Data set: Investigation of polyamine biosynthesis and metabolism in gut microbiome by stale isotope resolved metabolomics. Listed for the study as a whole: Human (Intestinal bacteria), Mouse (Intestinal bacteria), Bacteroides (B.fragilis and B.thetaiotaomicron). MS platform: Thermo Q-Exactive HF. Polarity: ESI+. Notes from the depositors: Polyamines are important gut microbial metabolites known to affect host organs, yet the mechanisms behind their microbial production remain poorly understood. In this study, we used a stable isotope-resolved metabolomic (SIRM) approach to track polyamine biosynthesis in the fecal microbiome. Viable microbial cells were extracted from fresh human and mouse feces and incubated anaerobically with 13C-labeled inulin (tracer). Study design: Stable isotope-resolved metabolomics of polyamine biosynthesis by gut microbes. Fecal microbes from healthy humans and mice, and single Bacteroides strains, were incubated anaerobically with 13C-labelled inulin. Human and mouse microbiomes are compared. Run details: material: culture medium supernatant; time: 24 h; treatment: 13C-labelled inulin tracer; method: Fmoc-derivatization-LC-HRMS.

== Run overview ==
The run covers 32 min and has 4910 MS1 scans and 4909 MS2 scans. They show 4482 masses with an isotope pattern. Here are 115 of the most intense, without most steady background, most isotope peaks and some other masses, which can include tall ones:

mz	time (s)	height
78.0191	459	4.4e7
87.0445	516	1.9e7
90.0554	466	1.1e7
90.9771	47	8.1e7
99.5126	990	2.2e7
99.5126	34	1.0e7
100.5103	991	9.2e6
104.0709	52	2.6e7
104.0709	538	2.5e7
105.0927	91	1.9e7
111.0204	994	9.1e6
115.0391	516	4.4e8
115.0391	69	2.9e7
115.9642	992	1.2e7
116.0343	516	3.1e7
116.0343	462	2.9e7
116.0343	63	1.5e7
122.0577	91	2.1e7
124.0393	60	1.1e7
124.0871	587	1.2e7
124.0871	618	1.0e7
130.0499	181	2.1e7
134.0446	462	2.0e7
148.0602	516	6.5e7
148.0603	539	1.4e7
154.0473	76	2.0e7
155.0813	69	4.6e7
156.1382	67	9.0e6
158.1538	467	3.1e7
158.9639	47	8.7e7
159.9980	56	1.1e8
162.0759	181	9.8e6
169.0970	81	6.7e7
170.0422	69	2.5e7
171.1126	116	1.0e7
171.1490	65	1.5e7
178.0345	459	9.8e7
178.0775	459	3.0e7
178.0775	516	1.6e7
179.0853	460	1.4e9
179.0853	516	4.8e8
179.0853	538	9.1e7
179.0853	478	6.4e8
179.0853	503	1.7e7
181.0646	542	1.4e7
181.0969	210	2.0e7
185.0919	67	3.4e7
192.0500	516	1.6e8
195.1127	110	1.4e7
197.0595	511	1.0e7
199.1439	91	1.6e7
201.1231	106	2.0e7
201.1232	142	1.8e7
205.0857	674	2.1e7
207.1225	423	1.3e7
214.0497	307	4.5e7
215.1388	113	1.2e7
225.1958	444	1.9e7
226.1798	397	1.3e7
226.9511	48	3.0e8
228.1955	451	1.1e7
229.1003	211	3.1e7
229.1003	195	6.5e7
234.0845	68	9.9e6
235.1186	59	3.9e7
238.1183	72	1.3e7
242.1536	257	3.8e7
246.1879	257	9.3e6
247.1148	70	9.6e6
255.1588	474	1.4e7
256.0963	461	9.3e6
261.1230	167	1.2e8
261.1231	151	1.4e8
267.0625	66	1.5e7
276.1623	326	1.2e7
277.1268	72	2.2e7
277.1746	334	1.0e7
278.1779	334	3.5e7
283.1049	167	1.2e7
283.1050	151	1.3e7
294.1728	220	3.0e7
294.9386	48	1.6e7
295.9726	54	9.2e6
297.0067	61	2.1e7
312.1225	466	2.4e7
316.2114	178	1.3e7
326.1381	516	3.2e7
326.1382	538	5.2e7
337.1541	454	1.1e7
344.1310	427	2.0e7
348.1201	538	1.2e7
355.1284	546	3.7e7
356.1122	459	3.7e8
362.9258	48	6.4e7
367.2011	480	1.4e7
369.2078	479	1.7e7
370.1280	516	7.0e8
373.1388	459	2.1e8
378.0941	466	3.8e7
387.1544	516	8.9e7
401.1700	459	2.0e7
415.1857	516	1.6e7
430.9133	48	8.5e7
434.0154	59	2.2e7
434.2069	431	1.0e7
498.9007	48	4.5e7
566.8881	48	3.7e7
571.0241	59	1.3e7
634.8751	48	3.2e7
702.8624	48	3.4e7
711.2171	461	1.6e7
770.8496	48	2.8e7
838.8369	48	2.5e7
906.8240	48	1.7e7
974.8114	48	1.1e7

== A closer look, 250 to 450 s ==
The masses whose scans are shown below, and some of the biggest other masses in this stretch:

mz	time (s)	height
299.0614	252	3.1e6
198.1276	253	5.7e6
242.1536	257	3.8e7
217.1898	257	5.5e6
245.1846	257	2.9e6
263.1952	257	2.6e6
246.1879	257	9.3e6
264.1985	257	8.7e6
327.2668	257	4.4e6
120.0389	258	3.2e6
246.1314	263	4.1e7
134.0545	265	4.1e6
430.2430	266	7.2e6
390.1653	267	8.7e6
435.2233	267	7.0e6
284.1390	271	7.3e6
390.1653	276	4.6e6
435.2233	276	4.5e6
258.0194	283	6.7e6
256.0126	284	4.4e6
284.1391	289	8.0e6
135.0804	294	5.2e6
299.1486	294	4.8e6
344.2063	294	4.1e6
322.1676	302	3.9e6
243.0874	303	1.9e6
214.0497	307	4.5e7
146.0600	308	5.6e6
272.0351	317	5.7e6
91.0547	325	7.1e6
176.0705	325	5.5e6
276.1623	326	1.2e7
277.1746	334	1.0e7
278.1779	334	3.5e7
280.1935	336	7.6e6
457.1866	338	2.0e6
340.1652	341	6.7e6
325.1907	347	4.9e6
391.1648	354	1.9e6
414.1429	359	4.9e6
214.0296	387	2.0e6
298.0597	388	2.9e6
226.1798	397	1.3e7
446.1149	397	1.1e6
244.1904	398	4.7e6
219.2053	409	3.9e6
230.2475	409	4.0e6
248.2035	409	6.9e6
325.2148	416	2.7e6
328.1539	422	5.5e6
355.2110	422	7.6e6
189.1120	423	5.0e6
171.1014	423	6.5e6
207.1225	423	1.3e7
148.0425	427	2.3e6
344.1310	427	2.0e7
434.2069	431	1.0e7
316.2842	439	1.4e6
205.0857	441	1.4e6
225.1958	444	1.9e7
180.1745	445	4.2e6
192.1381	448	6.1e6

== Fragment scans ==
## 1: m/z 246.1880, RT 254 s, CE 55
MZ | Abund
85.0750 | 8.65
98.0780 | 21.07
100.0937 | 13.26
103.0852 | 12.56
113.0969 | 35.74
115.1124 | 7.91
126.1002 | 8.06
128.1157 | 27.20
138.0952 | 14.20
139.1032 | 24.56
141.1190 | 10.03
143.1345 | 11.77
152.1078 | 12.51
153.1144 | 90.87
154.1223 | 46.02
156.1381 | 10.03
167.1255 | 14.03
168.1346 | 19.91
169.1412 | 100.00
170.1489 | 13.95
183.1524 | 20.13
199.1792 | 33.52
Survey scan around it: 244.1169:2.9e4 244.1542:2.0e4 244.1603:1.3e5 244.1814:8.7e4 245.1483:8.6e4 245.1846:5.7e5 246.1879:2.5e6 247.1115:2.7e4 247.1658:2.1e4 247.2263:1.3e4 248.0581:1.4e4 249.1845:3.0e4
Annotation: Fragments with one fitting formula: 115.1124 C7H15O+. No formula scored well. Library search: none.

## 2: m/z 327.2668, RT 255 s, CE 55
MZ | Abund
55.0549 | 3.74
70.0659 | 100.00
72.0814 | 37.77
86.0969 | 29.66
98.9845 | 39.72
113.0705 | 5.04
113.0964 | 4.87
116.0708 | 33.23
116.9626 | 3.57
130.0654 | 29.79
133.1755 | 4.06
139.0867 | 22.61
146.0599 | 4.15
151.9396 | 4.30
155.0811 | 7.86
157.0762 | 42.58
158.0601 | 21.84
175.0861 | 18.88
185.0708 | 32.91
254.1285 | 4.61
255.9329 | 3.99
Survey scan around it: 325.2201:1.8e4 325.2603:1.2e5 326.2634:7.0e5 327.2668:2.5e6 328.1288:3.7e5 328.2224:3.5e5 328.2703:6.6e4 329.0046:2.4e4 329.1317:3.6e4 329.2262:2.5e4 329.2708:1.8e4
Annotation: Fragments with one fitting formula: 116.0708 C5H10NO2+, 86.0969 C5H12N+, 72.0814 C4H10N+. No formula scored well. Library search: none.

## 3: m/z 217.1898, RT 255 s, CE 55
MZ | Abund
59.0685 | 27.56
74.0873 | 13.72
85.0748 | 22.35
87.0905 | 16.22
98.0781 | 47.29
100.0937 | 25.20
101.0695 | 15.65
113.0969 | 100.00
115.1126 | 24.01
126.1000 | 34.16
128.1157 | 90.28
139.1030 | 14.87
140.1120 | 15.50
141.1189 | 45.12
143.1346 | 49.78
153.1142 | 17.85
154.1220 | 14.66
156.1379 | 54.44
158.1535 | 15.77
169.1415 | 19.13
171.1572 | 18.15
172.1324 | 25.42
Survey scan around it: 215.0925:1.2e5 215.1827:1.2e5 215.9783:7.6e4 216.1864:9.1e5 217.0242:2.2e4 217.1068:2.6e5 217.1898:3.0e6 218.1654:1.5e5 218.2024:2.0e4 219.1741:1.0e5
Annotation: Precursor loses C2H7N to 172.1324. No formula scored well. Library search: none.

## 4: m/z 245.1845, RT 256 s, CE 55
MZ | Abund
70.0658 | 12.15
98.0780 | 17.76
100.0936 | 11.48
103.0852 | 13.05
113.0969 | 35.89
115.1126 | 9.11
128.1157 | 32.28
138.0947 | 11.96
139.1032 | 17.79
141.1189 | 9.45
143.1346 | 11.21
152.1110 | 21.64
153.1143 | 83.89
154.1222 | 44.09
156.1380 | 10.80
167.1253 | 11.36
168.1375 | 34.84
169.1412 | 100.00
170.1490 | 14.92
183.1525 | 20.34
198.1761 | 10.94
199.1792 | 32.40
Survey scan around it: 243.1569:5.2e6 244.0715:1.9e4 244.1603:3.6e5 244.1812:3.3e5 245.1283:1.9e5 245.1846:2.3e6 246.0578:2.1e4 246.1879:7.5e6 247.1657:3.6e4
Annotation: Precursor loses CH2O2 to 199.1792, C3H9NO2 to 154.1222. No formula scored well. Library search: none.

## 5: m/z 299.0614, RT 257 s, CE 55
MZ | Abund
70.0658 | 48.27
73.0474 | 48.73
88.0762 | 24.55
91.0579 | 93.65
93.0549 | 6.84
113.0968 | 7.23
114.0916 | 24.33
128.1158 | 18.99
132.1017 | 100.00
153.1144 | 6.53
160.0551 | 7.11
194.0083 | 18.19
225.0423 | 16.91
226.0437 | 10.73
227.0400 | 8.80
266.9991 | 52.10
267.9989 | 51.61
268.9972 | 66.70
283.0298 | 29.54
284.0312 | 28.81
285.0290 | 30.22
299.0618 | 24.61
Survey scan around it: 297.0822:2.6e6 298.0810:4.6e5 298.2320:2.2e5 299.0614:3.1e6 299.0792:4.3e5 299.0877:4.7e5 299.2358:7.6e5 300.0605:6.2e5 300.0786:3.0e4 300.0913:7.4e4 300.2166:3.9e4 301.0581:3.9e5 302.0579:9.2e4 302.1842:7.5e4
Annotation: Fragments with one fitting formula: 93.0549 C3H9O3+, 88.0762 C4H10NO+. No formula scored well. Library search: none.

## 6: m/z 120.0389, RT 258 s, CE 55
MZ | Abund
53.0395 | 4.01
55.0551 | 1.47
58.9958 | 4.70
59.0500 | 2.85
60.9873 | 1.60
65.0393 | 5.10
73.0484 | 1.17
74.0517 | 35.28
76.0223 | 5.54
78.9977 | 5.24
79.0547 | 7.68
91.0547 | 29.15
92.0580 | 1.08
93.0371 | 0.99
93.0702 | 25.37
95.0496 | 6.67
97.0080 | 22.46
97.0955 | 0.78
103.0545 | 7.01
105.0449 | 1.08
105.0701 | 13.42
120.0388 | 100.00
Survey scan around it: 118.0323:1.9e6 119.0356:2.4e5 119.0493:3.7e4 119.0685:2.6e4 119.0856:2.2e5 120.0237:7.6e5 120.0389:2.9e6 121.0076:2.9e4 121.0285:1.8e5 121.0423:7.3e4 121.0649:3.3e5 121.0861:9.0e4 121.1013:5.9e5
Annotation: No formula scored well. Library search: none.

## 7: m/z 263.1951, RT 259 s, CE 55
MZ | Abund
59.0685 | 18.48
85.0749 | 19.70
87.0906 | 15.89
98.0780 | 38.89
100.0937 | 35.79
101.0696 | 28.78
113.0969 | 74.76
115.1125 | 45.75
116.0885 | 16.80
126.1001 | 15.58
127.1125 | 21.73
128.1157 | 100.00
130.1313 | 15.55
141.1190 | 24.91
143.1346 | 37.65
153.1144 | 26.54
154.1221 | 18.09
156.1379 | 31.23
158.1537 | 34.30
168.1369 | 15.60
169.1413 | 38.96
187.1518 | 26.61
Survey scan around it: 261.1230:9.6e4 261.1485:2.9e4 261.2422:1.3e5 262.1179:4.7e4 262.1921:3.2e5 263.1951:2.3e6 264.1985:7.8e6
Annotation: No formula scored well. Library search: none.

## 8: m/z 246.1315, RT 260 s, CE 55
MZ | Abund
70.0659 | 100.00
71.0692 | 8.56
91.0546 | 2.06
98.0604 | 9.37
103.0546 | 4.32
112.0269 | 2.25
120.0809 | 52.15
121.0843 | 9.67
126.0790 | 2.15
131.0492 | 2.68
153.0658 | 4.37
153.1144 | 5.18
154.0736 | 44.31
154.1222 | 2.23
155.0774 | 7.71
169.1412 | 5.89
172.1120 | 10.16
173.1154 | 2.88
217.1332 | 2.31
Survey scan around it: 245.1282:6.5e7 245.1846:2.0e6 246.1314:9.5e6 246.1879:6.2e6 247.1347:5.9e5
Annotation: [M+H]+ of C14H16N2O2; a weak lead is cyclo(L-Phe-D-Pro), O=C1NC(Cc2ccccc2)C(=O)N2CCCC12 or something close to it. What was isolated is the M+1 isotope of that ion. Confidence 0.52.

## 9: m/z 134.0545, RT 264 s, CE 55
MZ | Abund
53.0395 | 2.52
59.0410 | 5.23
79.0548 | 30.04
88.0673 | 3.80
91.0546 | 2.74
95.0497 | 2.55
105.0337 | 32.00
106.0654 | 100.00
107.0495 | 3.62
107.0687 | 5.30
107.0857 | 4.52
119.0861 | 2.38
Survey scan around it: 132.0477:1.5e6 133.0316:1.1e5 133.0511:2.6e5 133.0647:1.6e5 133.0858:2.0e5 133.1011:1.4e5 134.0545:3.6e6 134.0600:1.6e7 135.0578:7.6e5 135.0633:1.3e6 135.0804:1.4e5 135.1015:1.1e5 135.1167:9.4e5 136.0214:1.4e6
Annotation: No formula scored well. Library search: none. The spectrum may be mixed.

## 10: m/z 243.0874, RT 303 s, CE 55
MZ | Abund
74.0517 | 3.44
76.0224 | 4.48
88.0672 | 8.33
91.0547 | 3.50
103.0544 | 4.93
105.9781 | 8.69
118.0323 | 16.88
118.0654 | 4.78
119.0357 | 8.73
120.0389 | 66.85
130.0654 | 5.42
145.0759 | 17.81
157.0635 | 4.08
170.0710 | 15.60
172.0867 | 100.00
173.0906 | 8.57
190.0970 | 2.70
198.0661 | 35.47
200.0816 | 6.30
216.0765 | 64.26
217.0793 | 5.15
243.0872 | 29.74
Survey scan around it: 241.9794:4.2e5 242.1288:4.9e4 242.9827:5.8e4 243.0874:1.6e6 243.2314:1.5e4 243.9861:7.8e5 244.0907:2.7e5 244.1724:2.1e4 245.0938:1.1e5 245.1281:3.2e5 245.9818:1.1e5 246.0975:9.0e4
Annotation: Precursor loses HCN to 216.0765, CH3NO to 198.0661. Assigned ions: 216.0765 C11H10N3O2+, 198.0661 C11H8N3O+, 172.0867 C10H10N3+, 170.0710 C10H8N3+, 145.0759 C9H9N2+, 119.0357 C5H3N4+. Likely lumichrome, Cc1cc2nc3[nH]c(=O)[nH]c(=O)c3nc2cc1C (C12H10N4O2, [M+H]+). Confidence 0.89. Class: Pteridines and derivatives.
Possible structures for C12H10N4O2 [M+H]+ (probability): lumichrome, Cc1cc2nc3[nH]c(=O)[nH]c(=O)c3nc2cc1C (0.89); other (0.11)

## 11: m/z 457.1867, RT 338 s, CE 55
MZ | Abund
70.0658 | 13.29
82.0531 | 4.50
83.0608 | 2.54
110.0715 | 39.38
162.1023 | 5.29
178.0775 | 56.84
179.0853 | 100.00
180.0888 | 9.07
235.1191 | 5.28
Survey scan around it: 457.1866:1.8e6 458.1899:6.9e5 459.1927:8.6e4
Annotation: Ion formula probably C26H25N4O4+. Confidence 0.66.

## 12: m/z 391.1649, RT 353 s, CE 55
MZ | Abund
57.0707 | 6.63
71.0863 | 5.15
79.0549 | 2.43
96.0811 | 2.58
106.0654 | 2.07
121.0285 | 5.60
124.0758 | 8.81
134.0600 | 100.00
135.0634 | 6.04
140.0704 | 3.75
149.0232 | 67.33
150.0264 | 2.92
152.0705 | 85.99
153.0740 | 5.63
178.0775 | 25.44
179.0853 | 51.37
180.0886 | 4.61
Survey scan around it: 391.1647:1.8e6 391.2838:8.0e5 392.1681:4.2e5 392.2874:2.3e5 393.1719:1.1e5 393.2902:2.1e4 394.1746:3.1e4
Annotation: Fragments: 152.0705 C8H10NO2+, 134.0600 C8H8NO+. Ion formula probably C23H23N2O4+. Confidence 0.61.
Possible structures for C23H22N2O4 [M+H]+ (probability): Cc1ncc(CO)c(CNC(=O)OCC2c3ccccc3-c3ccccc32)c1O (in silico) (0.13); other (0.87)

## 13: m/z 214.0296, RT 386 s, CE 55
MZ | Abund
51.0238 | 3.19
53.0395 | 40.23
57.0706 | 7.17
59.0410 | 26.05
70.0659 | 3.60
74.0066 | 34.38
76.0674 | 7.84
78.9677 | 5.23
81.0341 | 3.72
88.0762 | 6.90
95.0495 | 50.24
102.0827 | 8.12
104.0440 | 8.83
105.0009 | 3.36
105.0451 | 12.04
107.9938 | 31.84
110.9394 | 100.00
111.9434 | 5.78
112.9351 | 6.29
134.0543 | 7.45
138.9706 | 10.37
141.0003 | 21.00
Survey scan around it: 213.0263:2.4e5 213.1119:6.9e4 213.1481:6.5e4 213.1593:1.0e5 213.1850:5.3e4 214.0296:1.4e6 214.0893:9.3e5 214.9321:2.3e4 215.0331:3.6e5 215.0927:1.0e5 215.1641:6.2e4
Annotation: Fragments with one fitting formula: 105.0451 C6H5N2+, 95.0495 C6H7O+. No formula scored well. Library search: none.

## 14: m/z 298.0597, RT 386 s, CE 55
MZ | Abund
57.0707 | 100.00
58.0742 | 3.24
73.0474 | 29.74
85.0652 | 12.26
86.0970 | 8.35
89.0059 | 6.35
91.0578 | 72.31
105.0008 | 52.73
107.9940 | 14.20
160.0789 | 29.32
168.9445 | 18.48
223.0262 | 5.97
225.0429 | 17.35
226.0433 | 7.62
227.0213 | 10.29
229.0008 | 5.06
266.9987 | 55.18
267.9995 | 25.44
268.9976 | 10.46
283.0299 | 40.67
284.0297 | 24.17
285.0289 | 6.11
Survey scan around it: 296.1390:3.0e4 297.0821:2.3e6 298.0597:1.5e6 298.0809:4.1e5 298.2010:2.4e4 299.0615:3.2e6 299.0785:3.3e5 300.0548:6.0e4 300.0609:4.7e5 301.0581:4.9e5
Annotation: Fragments with one fitting formula: 86.0970 C5H12N+, 85.0652 C5H9O+. No formula scored well. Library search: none.

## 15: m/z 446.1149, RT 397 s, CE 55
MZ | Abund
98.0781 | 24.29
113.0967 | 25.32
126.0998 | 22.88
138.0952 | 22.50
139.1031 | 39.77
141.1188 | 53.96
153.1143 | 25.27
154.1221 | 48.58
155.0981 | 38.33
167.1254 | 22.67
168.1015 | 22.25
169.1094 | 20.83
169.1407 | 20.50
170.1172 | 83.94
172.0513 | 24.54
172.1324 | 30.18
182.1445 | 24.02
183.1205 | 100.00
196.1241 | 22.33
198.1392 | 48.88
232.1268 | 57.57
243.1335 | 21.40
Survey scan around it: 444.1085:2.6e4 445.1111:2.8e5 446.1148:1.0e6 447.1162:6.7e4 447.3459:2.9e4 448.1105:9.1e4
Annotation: Fragments with one fitting formula: 113.0967 C7H13O+. No formula scored well. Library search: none.

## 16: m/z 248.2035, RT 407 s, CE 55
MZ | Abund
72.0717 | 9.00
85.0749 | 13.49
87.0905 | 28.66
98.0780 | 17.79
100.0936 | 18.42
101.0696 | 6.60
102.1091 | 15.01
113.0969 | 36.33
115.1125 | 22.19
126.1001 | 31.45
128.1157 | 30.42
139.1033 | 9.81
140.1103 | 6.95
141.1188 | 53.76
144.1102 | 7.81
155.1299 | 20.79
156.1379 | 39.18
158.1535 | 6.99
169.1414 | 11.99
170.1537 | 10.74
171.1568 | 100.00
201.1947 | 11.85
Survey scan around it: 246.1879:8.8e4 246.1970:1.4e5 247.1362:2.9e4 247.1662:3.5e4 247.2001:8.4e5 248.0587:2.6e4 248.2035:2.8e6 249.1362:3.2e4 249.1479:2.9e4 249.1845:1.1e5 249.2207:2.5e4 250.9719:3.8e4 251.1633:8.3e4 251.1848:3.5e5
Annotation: No formula scored well. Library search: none.

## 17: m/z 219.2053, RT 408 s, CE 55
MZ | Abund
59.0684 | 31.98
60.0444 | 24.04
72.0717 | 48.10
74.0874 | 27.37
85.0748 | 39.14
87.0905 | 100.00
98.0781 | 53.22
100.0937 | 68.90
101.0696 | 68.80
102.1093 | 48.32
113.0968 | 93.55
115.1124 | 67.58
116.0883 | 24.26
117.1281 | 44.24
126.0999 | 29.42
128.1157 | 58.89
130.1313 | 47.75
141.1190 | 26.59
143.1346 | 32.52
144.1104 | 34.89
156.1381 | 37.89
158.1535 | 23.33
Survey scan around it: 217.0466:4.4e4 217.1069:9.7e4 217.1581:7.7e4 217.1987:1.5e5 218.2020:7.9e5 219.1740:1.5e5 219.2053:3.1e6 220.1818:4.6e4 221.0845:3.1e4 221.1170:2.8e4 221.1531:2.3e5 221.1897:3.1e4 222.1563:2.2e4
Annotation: Fragments with one fitting formula: 60.0444 C2H6NO+. No formula scored well. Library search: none.

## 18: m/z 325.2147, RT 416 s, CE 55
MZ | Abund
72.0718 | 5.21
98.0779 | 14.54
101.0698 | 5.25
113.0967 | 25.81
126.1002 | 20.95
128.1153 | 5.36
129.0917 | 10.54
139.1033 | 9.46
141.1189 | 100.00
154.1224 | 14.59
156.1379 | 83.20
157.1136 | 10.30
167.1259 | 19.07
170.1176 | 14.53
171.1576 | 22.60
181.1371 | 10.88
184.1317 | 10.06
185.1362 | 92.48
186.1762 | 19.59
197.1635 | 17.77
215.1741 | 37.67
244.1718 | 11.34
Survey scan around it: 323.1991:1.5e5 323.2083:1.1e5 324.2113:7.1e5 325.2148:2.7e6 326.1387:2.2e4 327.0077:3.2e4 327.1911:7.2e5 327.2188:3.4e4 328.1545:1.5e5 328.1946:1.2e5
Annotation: Fragments with one fitting formula: 129.0917 C7H13O2+, 113.0967 C7H13O+. No formula scored well. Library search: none.

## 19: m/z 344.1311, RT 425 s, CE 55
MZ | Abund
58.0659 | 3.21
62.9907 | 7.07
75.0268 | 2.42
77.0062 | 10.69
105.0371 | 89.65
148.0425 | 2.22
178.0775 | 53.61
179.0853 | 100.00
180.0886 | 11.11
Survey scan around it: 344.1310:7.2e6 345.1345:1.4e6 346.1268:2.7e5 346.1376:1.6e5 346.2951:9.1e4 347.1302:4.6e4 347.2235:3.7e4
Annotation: Assigned ions: 179.0853 C14H11+, 105.0371 C4H9OS+, 77.0062 C2H5OS+, 62.9907 CH3OS+. Ion formula C19H22NO3S+; adduct and structure open. Confidence 0.96. Class: Fluorenes.

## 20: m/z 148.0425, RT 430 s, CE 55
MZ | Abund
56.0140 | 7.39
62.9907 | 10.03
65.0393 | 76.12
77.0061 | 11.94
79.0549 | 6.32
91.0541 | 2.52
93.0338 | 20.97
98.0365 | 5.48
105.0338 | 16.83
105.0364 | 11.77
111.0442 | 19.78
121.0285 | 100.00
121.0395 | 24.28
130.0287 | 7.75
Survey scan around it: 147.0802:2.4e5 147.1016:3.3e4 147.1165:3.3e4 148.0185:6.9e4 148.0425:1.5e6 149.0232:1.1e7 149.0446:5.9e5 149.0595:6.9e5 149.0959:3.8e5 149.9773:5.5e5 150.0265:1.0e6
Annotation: Precursor loses HNCO to 105.0364. No formula scored well. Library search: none.

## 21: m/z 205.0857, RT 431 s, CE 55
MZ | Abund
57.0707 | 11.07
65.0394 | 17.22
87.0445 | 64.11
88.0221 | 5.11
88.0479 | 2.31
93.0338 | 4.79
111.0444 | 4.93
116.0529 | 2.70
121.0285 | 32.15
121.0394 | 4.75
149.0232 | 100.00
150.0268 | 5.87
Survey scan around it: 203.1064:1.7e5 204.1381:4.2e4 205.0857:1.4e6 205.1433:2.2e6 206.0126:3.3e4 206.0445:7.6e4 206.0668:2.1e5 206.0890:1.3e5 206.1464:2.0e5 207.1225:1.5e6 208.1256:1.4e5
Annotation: Ion formula C12H13O3+; adduct and structure open. Confidence 1.00. Class: Benzene and substituted derivatives.

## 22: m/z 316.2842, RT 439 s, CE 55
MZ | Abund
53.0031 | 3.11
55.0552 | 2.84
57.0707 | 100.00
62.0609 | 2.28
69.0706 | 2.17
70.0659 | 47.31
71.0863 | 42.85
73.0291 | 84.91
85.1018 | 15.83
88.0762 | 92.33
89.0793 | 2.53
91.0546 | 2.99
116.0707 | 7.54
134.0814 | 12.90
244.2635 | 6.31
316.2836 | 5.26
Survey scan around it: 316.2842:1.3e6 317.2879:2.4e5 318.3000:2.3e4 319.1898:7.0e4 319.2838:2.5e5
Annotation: Fragments: 88.0762 C4H10NO+, 57.0707 C4H9+. Ion formula C18H38NO3+; adduct and structure open. Confidence 0.99.

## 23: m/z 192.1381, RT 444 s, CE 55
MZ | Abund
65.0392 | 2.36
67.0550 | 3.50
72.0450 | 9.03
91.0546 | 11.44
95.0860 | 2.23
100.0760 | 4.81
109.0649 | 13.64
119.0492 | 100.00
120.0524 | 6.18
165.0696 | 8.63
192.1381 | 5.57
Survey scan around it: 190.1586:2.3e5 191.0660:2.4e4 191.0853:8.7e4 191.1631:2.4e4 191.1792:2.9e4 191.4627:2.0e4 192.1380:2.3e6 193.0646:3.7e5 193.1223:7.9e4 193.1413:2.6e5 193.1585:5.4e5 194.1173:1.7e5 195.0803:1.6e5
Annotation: Fragment formulas: 119.0492 C8H7O+, 109.0649 C7H9O+. Ion formula C12H18NO+; adduct and structure open. Confidence 1.00. Class: Benzene and substituted derivatives.

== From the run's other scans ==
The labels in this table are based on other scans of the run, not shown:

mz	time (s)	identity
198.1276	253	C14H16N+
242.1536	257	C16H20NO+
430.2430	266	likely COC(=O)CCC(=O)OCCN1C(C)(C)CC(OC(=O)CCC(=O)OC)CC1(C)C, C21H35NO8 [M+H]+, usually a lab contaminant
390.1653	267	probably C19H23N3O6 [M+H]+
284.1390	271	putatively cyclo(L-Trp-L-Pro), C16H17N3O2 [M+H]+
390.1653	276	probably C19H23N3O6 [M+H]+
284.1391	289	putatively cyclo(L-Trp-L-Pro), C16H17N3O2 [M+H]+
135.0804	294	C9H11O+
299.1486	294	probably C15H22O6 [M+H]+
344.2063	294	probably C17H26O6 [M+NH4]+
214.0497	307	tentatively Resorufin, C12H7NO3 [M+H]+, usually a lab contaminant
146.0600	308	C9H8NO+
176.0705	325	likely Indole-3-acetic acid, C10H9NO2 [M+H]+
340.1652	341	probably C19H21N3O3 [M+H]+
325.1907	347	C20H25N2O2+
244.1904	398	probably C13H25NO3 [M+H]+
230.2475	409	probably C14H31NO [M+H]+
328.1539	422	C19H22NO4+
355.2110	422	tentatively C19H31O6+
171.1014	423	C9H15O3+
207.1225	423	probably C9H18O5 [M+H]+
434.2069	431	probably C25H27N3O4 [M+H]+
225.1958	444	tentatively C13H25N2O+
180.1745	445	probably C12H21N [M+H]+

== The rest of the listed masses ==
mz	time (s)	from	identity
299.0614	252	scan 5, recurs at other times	unknown (perhaps background, or a peak's tail)
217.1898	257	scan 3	unknown
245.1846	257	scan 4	unknown
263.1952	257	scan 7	unknown
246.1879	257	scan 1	unknown
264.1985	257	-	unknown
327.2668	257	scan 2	unknown
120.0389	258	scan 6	unknown
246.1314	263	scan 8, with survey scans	probably an isotope peak of 245.1282
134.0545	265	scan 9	unknown
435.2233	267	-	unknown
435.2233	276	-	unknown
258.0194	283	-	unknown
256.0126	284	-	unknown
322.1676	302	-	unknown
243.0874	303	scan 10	likely lumichrome, C12H10N4O2 [M+H]+
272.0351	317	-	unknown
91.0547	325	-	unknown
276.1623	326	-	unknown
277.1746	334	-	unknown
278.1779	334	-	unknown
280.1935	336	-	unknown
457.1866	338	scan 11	tentatively C26H25N4O4+
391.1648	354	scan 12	tentatively C23H23N2O4+
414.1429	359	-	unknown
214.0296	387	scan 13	unknown
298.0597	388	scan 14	unknown
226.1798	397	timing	probably [M+H-H2O]+ of the molecule that gives 244.1904 (C13H25NO3)
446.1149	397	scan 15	unknown
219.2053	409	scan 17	unknown
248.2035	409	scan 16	unknown
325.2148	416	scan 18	unknown
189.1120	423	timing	probably [M+H-H2O]+ of the molecule that gives 207.1225 (C9H18O5)
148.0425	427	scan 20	unknown
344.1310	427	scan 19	C19H22NO3S+
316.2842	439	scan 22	C18H38NO3+
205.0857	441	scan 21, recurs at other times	C12H13O3+ (perhaps background, or a peak's tail)
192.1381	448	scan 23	C12H18NO+

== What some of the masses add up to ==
- At 398 s, 2 masses probably come from one molecule, C13H25NO3: 244.1904 [M+H]+ and 226.1798 [M+H-H2O]+.
- At 423 s, 2 masses probably come from one molecule, C9H18O5: 207.1225 [M+H]+ and 189.1120 [M+H-H2O]+.